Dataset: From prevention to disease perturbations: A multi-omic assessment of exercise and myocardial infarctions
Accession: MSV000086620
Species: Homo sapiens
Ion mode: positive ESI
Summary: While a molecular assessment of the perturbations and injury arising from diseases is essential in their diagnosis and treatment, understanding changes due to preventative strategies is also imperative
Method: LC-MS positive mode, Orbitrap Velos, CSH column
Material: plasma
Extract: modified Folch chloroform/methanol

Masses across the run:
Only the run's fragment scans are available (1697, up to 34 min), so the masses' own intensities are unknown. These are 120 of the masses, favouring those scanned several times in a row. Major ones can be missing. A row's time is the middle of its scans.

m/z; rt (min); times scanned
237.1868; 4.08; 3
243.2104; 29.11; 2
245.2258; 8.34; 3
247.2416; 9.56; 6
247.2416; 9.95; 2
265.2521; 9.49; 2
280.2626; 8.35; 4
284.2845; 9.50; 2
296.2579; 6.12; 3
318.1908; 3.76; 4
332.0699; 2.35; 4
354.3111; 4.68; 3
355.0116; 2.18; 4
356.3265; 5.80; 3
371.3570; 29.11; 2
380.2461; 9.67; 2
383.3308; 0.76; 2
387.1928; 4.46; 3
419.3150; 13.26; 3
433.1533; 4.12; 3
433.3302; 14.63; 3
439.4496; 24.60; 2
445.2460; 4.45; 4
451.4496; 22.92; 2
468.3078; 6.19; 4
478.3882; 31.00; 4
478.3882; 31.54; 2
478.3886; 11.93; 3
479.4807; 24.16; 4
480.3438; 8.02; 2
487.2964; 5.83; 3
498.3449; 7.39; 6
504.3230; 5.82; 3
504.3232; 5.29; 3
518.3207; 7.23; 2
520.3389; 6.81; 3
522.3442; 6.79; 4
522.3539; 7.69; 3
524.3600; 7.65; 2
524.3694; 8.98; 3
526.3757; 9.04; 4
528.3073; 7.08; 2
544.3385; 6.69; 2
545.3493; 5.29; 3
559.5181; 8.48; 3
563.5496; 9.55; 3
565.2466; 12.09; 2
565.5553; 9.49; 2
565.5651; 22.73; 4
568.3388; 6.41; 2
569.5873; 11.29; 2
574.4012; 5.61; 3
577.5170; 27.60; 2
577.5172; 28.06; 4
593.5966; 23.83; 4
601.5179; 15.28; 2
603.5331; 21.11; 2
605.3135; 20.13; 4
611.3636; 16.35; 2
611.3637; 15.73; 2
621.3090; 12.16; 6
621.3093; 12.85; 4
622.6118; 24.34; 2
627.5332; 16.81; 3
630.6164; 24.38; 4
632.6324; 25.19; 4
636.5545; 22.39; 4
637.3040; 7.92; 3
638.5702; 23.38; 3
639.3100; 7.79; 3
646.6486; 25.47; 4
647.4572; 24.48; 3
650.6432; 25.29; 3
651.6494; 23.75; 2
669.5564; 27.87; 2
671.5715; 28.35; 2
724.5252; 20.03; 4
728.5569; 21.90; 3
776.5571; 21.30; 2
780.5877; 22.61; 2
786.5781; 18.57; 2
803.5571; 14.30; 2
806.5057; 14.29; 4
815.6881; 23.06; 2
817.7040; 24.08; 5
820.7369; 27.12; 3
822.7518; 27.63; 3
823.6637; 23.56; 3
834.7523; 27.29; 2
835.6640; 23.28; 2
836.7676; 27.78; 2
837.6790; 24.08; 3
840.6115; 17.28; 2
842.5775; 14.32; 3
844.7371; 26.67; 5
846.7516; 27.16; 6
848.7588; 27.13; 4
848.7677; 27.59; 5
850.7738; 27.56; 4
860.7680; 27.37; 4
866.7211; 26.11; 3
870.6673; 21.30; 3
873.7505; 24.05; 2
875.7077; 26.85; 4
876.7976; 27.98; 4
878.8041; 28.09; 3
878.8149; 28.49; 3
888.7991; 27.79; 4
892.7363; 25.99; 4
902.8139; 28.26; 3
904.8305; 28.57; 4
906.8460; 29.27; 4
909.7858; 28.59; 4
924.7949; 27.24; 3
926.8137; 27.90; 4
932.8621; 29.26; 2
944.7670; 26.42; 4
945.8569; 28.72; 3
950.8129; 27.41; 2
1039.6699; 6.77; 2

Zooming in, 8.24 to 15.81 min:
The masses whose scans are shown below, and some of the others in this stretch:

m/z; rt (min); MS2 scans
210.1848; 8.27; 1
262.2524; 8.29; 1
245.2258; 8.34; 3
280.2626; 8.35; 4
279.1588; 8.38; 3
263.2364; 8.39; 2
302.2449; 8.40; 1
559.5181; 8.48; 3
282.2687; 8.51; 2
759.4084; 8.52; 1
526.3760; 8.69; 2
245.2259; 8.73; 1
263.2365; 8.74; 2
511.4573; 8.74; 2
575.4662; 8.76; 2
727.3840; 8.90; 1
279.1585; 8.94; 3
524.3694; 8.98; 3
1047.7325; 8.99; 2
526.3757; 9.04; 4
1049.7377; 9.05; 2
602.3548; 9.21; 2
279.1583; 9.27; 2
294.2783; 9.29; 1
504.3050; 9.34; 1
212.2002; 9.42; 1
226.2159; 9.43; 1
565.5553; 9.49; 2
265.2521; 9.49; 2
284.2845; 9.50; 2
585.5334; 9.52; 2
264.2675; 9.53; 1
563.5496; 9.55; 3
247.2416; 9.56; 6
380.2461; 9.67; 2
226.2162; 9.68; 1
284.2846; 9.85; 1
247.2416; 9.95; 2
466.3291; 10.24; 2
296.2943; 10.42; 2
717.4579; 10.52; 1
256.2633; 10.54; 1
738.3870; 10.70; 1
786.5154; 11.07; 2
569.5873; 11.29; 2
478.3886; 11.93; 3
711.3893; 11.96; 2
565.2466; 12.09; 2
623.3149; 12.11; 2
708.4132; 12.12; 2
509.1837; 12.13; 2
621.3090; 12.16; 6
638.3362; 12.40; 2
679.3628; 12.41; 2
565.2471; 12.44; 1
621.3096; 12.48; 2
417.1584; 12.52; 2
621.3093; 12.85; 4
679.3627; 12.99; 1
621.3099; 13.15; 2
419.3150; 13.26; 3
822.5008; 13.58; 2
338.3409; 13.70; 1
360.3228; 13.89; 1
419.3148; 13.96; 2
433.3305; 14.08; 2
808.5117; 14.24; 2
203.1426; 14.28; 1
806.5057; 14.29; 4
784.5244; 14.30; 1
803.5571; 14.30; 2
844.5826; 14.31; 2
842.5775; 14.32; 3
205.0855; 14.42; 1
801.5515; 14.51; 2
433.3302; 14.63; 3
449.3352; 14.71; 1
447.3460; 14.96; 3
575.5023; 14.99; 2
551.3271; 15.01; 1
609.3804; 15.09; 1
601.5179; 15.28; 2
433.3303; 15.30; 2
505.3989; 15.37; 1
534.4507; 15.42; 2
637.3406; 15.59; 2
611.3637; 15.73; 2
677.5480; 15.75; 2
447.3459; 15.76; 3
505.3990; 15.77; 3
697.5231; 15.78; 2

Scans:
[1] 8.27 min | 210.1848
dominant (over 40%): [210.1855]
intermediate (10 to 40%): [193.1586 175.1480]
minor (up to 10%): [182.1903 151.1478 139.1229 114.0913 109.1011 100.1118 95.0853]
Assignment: The ion is C13H24NO+.
Peak assignments:
- 210.1855: C13H24NO+ precursor
- 193.1586: C13H21O+ loss of NH3
- 182.1903: C12H24N+ loss of CO
- 175.1480: C13H19+ loss of H2O + NH3
- 151.1478: C11H19+ loss of C2H5NO
- 114.0913: C6H12NO+ loss of C7H12
- 109.1011: C8H13+
- 100.1118: C6H14N+
- 95.0853: C7H11+

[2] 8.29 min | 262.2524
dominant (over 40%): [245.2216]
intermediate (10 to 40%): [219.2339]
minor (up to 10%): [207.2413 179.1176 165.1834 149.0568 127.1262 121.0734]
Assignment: Ion formula probably C18H32N+. Some main peaks are unassigned, so the spectrum may be mixed.

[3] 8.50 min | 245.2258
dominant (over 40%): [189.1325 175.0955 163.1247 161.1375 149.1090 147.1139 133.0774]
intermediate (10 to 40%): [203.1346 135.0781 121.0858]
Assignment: Ion formula probably C18H29+. May be an in-source fragment. Some main peaks are unassigned, so the spectrum may be mixed.

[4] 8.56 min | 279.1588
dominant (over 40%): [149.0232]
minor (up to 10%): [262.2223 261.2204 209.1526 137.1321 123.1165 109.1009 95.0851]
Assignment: Likely formula C16H22O4 ([M+H]+, ion C16H23O4+). Likely class: Benzene and substituted derivatives.
Peak assignments:
- 149.0232: C8H5O3+

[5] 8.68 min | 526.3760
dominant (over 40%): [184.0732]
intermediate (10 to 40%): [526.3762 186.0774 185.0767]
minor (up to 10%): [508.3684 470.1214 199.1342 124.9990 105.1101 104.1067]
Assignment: Ion formula probably C26H55NO7P+. Likely class: Glycerophospholipids. What was isolated is the M+2 isotope of that ion.

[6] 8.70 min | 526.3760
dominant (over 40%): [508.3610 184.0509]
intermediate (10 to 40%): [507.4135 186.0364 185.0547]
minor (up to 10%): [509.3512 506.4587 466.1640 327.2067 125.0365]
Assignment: Ion formula probably C26H55NO7P+. What was isolated is the M+2 isotope of that ion.

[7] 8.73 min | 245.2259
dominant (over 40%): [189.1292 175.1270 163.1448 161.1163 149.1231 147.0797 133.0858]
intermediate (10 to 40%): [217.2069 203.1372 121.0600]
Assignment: Ion formula probably C18H29+. This ion alone may not settle the call. Some main peaks are unassigned, so the spectrum may be mixed.

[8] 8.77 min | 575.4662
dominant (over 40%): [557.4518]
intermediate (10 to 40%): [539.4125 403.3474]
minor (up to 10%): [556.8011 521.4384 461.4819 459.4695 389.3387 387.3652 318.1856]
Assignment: The ion is C36H63O5+. This scan alone may not settle the call.

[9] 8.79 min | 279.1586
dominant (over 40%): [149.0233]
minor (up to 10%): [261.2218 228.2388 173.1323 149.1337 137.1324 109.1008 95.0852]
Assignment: Likely formula C16H22O4 ([M+H]+, ion C16H23O4+). Likely class: Benzene and substituted derivatives.
Peak assignments:
- 149.0233: C8H5O3+

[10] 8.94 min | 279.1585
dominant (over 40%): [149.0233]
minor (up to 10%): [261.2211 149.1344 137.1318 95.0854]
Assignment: Likely formula C16H22O4 ([M+H]+, ion C16H23O4+). Likely class: Benzene and substituted derivatives.
Peak assignments:
- 149.0233: C8H5O3+

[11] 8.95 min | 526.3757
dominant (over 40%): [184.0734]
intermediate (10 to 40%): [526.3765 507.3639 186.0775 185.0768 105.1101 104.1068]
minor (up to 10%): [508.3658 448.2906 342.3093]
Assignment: The ion is C26H55NO7P+. Likely class: Glycerophospholipids. What was isolated is the M+2 isotope of that ion.

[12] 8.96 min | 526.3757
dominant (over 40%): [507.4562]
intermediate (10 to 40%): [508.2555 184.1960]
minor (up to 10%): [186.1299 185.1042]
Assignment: Ion formula probably C26H55NO7P+. What was isolated is the M+2 isotope of that ion.

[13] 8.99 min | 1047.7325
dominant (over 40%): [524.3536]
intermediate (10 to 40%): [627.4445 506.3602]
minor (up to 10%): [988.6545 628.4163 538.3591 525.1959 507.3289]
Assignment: The ion is C52H109N2O14P2+. This scan alone may not settle the call. Some main peaks are unassigned, so the spectrum may be mixed.

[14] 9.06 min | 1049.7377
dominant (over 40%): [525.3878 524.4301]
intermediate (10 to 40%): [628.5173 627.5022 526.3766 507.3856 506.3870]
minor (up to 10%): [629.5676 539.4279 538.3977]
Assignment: The ion is C52H109N2O14P2+. What was isolated is the M+2 isotope of that ion.

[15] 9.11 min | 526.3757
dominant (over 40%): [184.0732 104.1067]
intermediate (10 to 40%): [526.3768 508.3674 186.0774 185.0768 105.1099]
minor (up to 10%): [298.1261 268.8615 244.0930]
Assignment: The ion is C26H55NO7P+. Likely class: Glycerophospholipids. What was isolated is the M+2 isotope of that ion.

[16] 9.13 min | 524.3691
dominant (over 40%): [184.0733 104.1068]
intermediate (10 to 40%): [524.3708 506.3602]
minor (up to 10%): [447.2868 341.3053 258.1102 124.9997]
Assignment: Level 3: LPC 18:0 | C26H54NO7P | [M+H]+. Branching and the place of the chain on the backbone are not determined.
Peak assignments:
- 524.3708: C26H55NO7P+ precursor
- 506.3602: C26H53NO6P+ loss of H2O
- 184.0733: C5H15NO4P+
- 104.1068: C5H14NO+

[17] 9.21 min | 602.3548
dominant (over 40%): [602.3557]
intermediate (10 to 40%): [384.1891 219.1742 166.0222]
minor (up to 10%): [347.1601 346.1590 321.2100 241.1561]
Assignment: [M+Na]+ of C34H49N3O5, probably Cn1c(=O)n(Cc2cc(C(C)(C)C)c(O)c(C(C)(C)C)c2)c(=O)n(Cc2cc(C(C)(C)C)c(O)c(C(C)(C)C)c2)c1=O. Likely class: Benzene and substituted derivatives.
Ranked candidates for C34H49N3O5 [M+Na]+:
- Cn1c(=O)n(Cc2cc(C(C)(C)C)c(O)c(C(C)(C)C)c2)c(=O)n(Cc2cc(C(C)(C)C)c(O)c(C(C)(C)C)c2)c1=O: 77%
- other: 23%
Peak assignments:
- 602.3557: C34H49N3NaO5+ precursor
- 384.1891: C19H27N3NaO4+
- 241.1561: C15H22NaO+
- 219.1742: C15H23O+ from *Cc1cc(C(C)(C)C)c(O)c(C(C)(C)C)c1
- 166.0222: C4H5N3NaO3+

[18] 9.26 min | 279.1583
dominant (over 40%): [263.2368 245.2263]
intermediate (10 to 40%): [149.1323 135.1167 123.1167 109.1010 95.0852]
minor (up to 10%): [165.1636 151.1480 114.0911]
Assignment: Likely formula C16H22O4 ([M+H]+, ion C16H23O4+). Some main peaks are unassigned, so the spectrum may be mixed.

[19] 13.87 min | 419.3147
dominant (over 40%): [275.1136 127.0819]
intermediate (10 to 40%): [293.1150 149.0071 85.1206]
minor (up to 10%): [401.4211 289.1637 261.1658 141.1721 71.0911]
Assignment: Ion formula probably C26H43O4+. This scan alone may not settle the call. Some main peaks are unassigned, so the spectrum may be mixed.

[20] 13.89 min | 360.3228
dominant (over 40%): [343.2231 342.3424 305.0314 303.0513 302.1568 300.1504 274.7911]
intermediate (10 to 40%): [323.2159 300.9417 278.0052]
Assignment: The ion is C22H43NNaO+. This ion alone may not settle the call.

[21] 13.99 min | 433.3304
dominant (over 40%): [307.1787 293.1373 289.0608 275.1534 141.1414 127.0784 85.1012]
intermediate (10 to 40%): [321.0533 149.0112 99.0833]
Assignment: Ion formula probably C27H45O4+. This scan alone may not settle the call. Some main peaks are unassigned, so the spectrum may be mixed.

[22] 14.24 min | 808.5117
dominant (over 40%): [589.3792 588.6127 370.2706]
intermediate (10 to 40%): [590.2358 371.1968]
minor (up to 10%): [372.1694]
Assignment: Ion formula probably C48H69N3NaO6+. What was isolated is the M+2 isotope of that ion.

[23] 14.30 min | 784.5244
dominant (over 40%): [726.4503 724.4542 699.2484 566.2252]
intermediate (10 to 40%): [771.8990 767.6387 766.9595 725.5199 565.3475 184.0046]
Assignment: Ion formula probably C48H70N3O6+. This ion alone may not settle the call.

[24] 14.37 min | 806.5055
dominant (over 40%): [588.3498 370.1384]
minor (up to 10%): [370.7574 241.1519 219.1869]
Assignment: Ion formula probably C48H69N3NaO6+. This scan alone may not settle the call.

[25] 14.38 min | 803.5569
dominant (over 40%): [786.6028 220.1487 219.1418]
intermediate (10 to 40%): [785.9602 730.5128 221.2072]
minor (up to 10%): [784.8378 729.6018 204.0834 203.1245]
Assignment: Ion formula probably C48H73N4O6+. What was isolated is the M+2 isotope of that ion.

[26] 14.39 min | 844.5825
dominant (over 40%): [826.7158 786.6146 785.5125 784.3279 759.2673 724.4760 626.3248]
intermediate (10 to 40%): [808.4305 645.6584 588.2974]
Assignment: Ion formula probably C49H83NO8P+. This scan alone may not settle the call. Some main peaks are unassigned, so the spectrum may be mixed.

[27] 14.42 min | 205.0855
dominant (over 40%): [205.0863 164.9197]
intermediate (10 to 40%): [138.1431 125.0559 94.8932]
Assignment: Ion formula probably C12H13O3+. This scan alone may not settle the call.

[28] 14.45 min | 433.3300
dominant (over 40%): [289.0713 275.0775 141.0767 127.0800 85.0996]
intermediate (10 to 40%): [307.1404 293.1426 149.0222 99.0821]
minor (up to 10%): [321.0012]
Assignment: Ion formula probably C27H45O4+. This scan alone may not settle the call. Some main peaks are unassigned, so the spectrum may be mixed.

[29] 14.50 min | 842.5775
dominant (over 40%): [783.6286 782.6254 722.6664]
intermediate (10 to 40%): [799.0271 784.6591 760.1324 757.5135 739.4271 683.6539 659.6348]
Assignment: Ion formula probably C50H76N5O6+. This ion alone may not settle the call. Some main peaks are unassigned, so the spectrum may be mixed.

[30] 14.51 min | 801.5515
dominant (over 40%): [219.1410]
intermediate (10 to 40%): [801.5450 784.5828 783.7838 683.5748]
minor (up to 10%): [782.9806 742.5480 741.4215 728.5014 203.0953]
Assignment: Ion formula probably C48H73N4O6+. This scan alone may not settle the call. Some main peaks are unassigned, so the spectrum may be mixed.

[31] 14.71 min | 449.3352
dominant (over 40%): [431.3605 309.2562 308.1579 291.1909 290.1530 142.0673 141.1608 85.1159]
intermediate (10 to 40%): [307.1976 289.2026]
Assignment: Ion formula probably C26H45N2O4+. This scan alone may not settle the call. Some main peaks are unassigned, so the spectrum may be mixed.

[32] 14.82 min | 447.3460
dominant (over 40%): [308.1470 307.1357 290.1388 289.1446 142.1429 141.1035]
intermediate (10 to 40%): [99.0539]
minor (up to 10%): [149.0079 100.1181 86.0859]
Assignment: Ion formula probably C28H47O4+. This scan alone may not settle the call. Some main peaks are unassigned, so the spectrum may be mixed.

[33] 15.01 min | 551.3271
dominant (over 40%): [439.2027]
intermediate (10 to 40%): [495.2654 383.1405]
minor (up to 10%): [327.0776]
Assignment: Likely formula C34H47O4P ([M+H]+, ion C34H48O4P+). Likely class: Organic phosphoric acids and derivatives.
Ranked candidates for C34H47O4P [M+H]+:
- bis(2,4-ditert-butylphenyl) phenyl phosphate, CC(C)(C)c1ccc(OP(=O)(Oc2ccccc2)Oc2ccc(C(C)(C)C)cc2C(C)(C)C)c(C(C)(C)C)c1: 54%
- other: 46%
Peak assignments:
- 495.2654: C30H40O4P+ loss of C4H8
- 439.2027: C26H32O4P+
- 383.1405: C22H24O4P+

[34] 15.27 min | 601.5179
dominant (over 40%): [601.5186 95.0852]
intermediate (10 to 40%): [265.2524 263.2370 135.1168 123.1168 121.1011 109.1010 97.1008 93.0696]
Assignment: Likely formula C39H70O5 ([M+H-H2O]+, ion C39H69O4+).
Peak assignments:
- 601.5186: C39H69O4+ precursor
- 265.2524: C18H33O+
- 263.2370: C18H31O+
- 135.1168: C10H15+
- 123.1168: C9H15+
- 121.1011: C9H13+
- 109.1010: C8H13+
- 97.1008: C7H13+
- 95.0852: C7H11+
- 93.0696: C7H9+

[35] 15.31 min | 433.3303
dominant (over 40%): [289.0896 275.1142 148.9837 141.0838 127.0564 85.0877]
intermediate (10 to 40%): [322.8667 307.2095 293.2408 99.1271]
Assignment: Ion formula probably C27H45O4+. This scan alone may not settle the call. Some main peaks are unassigned, so the spectrum may be mixed.

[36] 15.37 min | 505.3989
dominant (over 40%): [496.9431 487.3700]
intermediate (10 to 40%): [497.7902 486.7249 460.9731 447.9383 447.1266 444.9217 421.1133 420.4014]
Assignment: Reads as siloxane background ion. This scan alone may not settle the call.

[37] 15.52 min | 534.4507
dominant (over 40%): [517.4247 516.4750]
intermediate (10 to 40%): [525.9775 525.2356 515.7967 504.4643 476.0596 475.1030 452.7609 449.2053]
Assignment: Ion formula probably C33H60NO4+. Some main peaks are unassigned, so the spectrum may be mixed.

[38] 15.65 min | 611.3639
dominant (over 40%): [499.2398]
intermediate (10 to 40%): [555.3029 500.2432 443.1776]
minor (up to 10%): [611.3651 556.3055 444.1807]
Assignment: Ion formula probably C40H52O3P+. Likely class: Benzene and substituted derivatives.
Ranked candidates for C40H51O3P [M+H]+:
- CC(C)(C)c1ccc(OP(Oc2ccc(-c3ccccc3)cc2)Oc2ccc(C(C)(C)C)cc2C(C)(C)C)c(C(C)(C)C)c1 (in silico): 10%
- other: 90%
Peak assignments:
- 611.3651: C40H52O3P+ precursor
- 555.3029: C36H44O3P+ loss of C4H8
- 499.2398: C32H36O3P+
- 443.1776: C28H28O3P+

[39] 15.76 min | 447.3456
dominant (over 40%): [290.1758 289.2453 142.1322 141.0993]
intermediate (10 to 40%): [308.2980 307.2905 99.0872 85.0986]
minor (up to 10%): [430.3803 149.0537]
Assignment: Ion formula probably C28H47O4+. This scan alone may not settle the call. Some main peaks are unassigned, so the spectrum may be mixed.

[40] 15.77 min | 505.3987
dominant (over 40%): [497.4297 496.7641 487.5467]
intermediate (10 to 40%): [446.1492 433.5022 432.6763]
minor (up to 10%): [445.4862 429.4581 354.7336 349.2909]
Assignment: Reads as siloxane background ion. This scan alone may not settle the call.

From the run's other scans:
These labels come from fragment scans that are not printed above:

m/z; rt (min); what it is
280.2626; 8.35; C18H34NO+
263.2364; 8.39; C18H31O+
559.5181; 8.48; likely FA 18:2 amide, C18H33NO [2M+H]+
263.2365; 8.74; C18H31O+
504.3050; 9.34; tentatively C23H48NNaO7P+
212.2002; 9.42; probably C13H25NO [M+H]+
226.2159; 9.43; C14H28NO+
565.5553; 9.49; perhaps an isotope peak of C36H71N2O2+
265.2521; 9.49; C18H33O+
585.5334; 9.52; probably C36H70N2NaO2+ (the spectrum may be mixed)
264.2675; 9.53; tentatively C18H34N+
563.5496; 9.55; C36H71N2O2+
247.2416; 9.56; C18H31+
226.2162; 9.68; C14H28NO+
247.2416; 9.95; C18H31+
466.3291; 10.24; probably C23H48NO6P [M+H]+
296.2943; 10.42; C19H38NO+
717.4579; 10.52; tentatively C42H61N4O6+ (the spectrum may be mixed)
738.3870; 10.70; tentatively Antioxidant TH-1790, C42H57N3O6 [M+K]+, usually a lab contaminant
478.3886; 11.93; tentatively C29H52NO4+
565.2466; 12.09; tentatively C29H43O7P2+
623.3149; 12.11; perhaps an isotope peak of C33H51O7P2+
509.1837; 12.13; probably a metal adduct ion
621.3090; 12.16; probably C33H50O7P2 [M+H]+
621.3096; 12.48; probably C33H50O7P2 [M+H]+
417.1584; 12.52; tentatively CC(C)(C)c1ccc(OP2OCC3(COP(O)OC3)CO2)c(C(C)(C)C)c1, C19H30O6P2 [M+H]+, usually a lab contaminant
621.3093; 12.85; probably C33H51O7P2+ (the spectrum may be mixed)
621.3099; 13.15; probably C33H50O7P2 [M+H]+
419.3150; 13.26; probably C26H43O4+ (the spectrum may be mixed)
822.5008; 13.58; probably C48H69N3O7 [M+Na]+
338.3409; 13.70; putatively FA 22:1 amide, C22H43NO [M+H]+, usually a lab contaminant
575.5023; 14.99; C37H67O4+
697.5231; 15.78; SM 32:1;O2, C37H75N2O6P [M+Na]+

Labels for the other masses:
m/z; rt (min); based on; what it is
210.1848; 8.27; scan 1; C13H24NO+
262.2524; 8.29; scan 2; tentatively C18H32N+ (the spectrum may be mixed)
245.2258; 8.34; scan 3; tentatively C18H29+ (the spectrum may be mixed)
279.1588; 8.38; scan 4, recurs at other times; probably C16H22O4 [M+H]+ (perhaps background, or a peak's tail)
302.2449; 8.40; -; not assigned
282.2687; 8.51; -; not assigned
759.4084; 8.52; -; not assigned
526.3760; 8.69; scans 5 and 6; perhaps an isotope peak of C26H55NO7P+
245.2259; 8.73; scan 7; tentatively C18H29+ (the spectrum may be mixed)
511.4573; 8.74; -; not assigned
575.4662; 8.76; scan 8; probably C36H63O5+
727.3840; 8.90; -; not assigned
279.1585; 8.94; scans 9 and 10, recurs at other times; probably C16H22O4 [M+H]+ (perhaps background, or a peak's tail)
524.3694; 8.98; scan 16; LPC 18:0, C26H54NO7P [M+H]+
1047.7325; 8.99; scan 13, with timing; probably [2M+H]+ of the molecule that gives 524.3694 (LPC 18:0)
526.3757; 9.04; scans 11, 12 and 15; perhaps an isotope peak of C26H55NO7P+
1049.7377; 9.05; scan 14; perhaps an isotope peak of C52H109N2O14P2+
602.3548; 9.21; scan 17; likely Cn1c(=O)n(Cc2cc(C(C)(C)C)c(O)c(C(C)(C)C)c2)c(=O)n(Cc2cc(C(C)(C)C)c(O)c(C(C)(C)C)c2)c1=O, C34H49N3O5 [M+Na]+, usually a lab contaminant
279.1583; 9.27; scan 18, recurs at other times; probably C16H22O4 [M+H]+ (the spectrum may be mixed) (perhaps background, or a peak's tail)
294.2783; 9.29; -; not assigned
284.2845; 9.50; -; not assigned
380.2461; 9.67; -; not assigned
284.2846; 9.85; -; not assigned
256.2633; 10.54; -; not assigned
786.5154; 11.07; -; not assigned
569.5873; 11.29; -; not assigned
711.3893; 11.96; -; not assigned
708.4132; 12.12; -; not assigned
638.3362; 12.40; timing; probably [M+NH4]+ of the molecule that gives 621.3096 (C33H50O7P2)
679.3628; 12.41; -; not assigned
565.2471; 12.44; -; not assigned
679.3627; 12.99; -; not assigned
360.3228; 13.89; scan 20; probably C22H43NNaO+
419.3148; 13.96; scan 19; tentatively C26H43O4+ (the spectrum may be mixed)
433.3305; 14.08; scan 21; tentatively C27H45O4+ (the spectrum may be mixed)
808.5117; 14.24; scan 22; perhaps an isotope peak of C48H69N3NaO6+
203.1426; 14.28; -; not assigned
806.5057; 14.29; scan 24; tentatively C48H69N3NaO6+
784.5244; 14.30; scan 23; tentatively C48H70N3O6+
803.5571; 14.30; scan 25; perhaps an isotope peak of C48H73N4O6+
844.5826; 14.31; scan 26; tentatively C49H83NO8P+ (the spectrum may be mixed)
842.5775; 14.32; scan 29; tentatively C50H76N5O6+ (the spectrum may be mixed)
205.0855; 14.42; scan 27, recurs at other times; tentatively C12H13O3+ (perhaps background, or a peak's tail)
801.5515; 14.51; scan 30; tentatively C48H73N4O6+ (the spectrum may be mixed)
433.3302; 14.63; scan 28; tentatively C27H45O4+ (the spectrum may be mixed)
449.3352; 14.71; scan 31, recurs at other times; tentatively C26H45N2O4+ (the spectrum may be mixed) (perhaps background, or a peak's tail)
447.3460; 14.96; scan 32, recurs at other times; tentatively C28H47O4+ (the spectrum may be mixed) (perhaps background, or a peak's tail)
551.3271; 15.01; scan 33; probably C34H47O4P [M+H]+
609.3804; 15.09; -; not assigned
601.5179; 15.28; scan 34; probably C39H70O5 [M+H-H2O]+
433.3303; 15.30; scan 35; tentatively C27H45O4+ (the spectrum may be mixed)
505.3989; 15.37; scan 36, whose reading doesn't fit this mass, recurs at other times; not assigned (perhaps background, or a peak's tail)
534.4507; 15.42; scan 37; tentatively C33H60NO4+ (the spectrum may be mixed)
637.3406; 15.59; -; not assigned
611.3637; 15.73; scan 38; tentatively C40H52O3P+
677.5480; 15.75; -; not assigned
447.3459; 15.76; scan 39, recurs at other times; tentatively C28H47O4+ (the spectrum may be mixed) (perhaps background, or a peak's tail)
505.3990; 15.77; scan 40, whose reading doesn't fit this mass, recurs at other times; not assigned (perhaps background, or a peak's tail)

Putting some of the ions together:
- At 8.98 min, 2 masses probably come from one molecule, LPC 18:0 (C26H54NO7P): 524.3694 [M+H]+ and 1047.7325 [2M+H]+.
- At 12.48 min, 2 masses probably come from one molecule, C33H50O7P2: 621.3096 [M+H]+ and 638.3362 [M+NH4]+.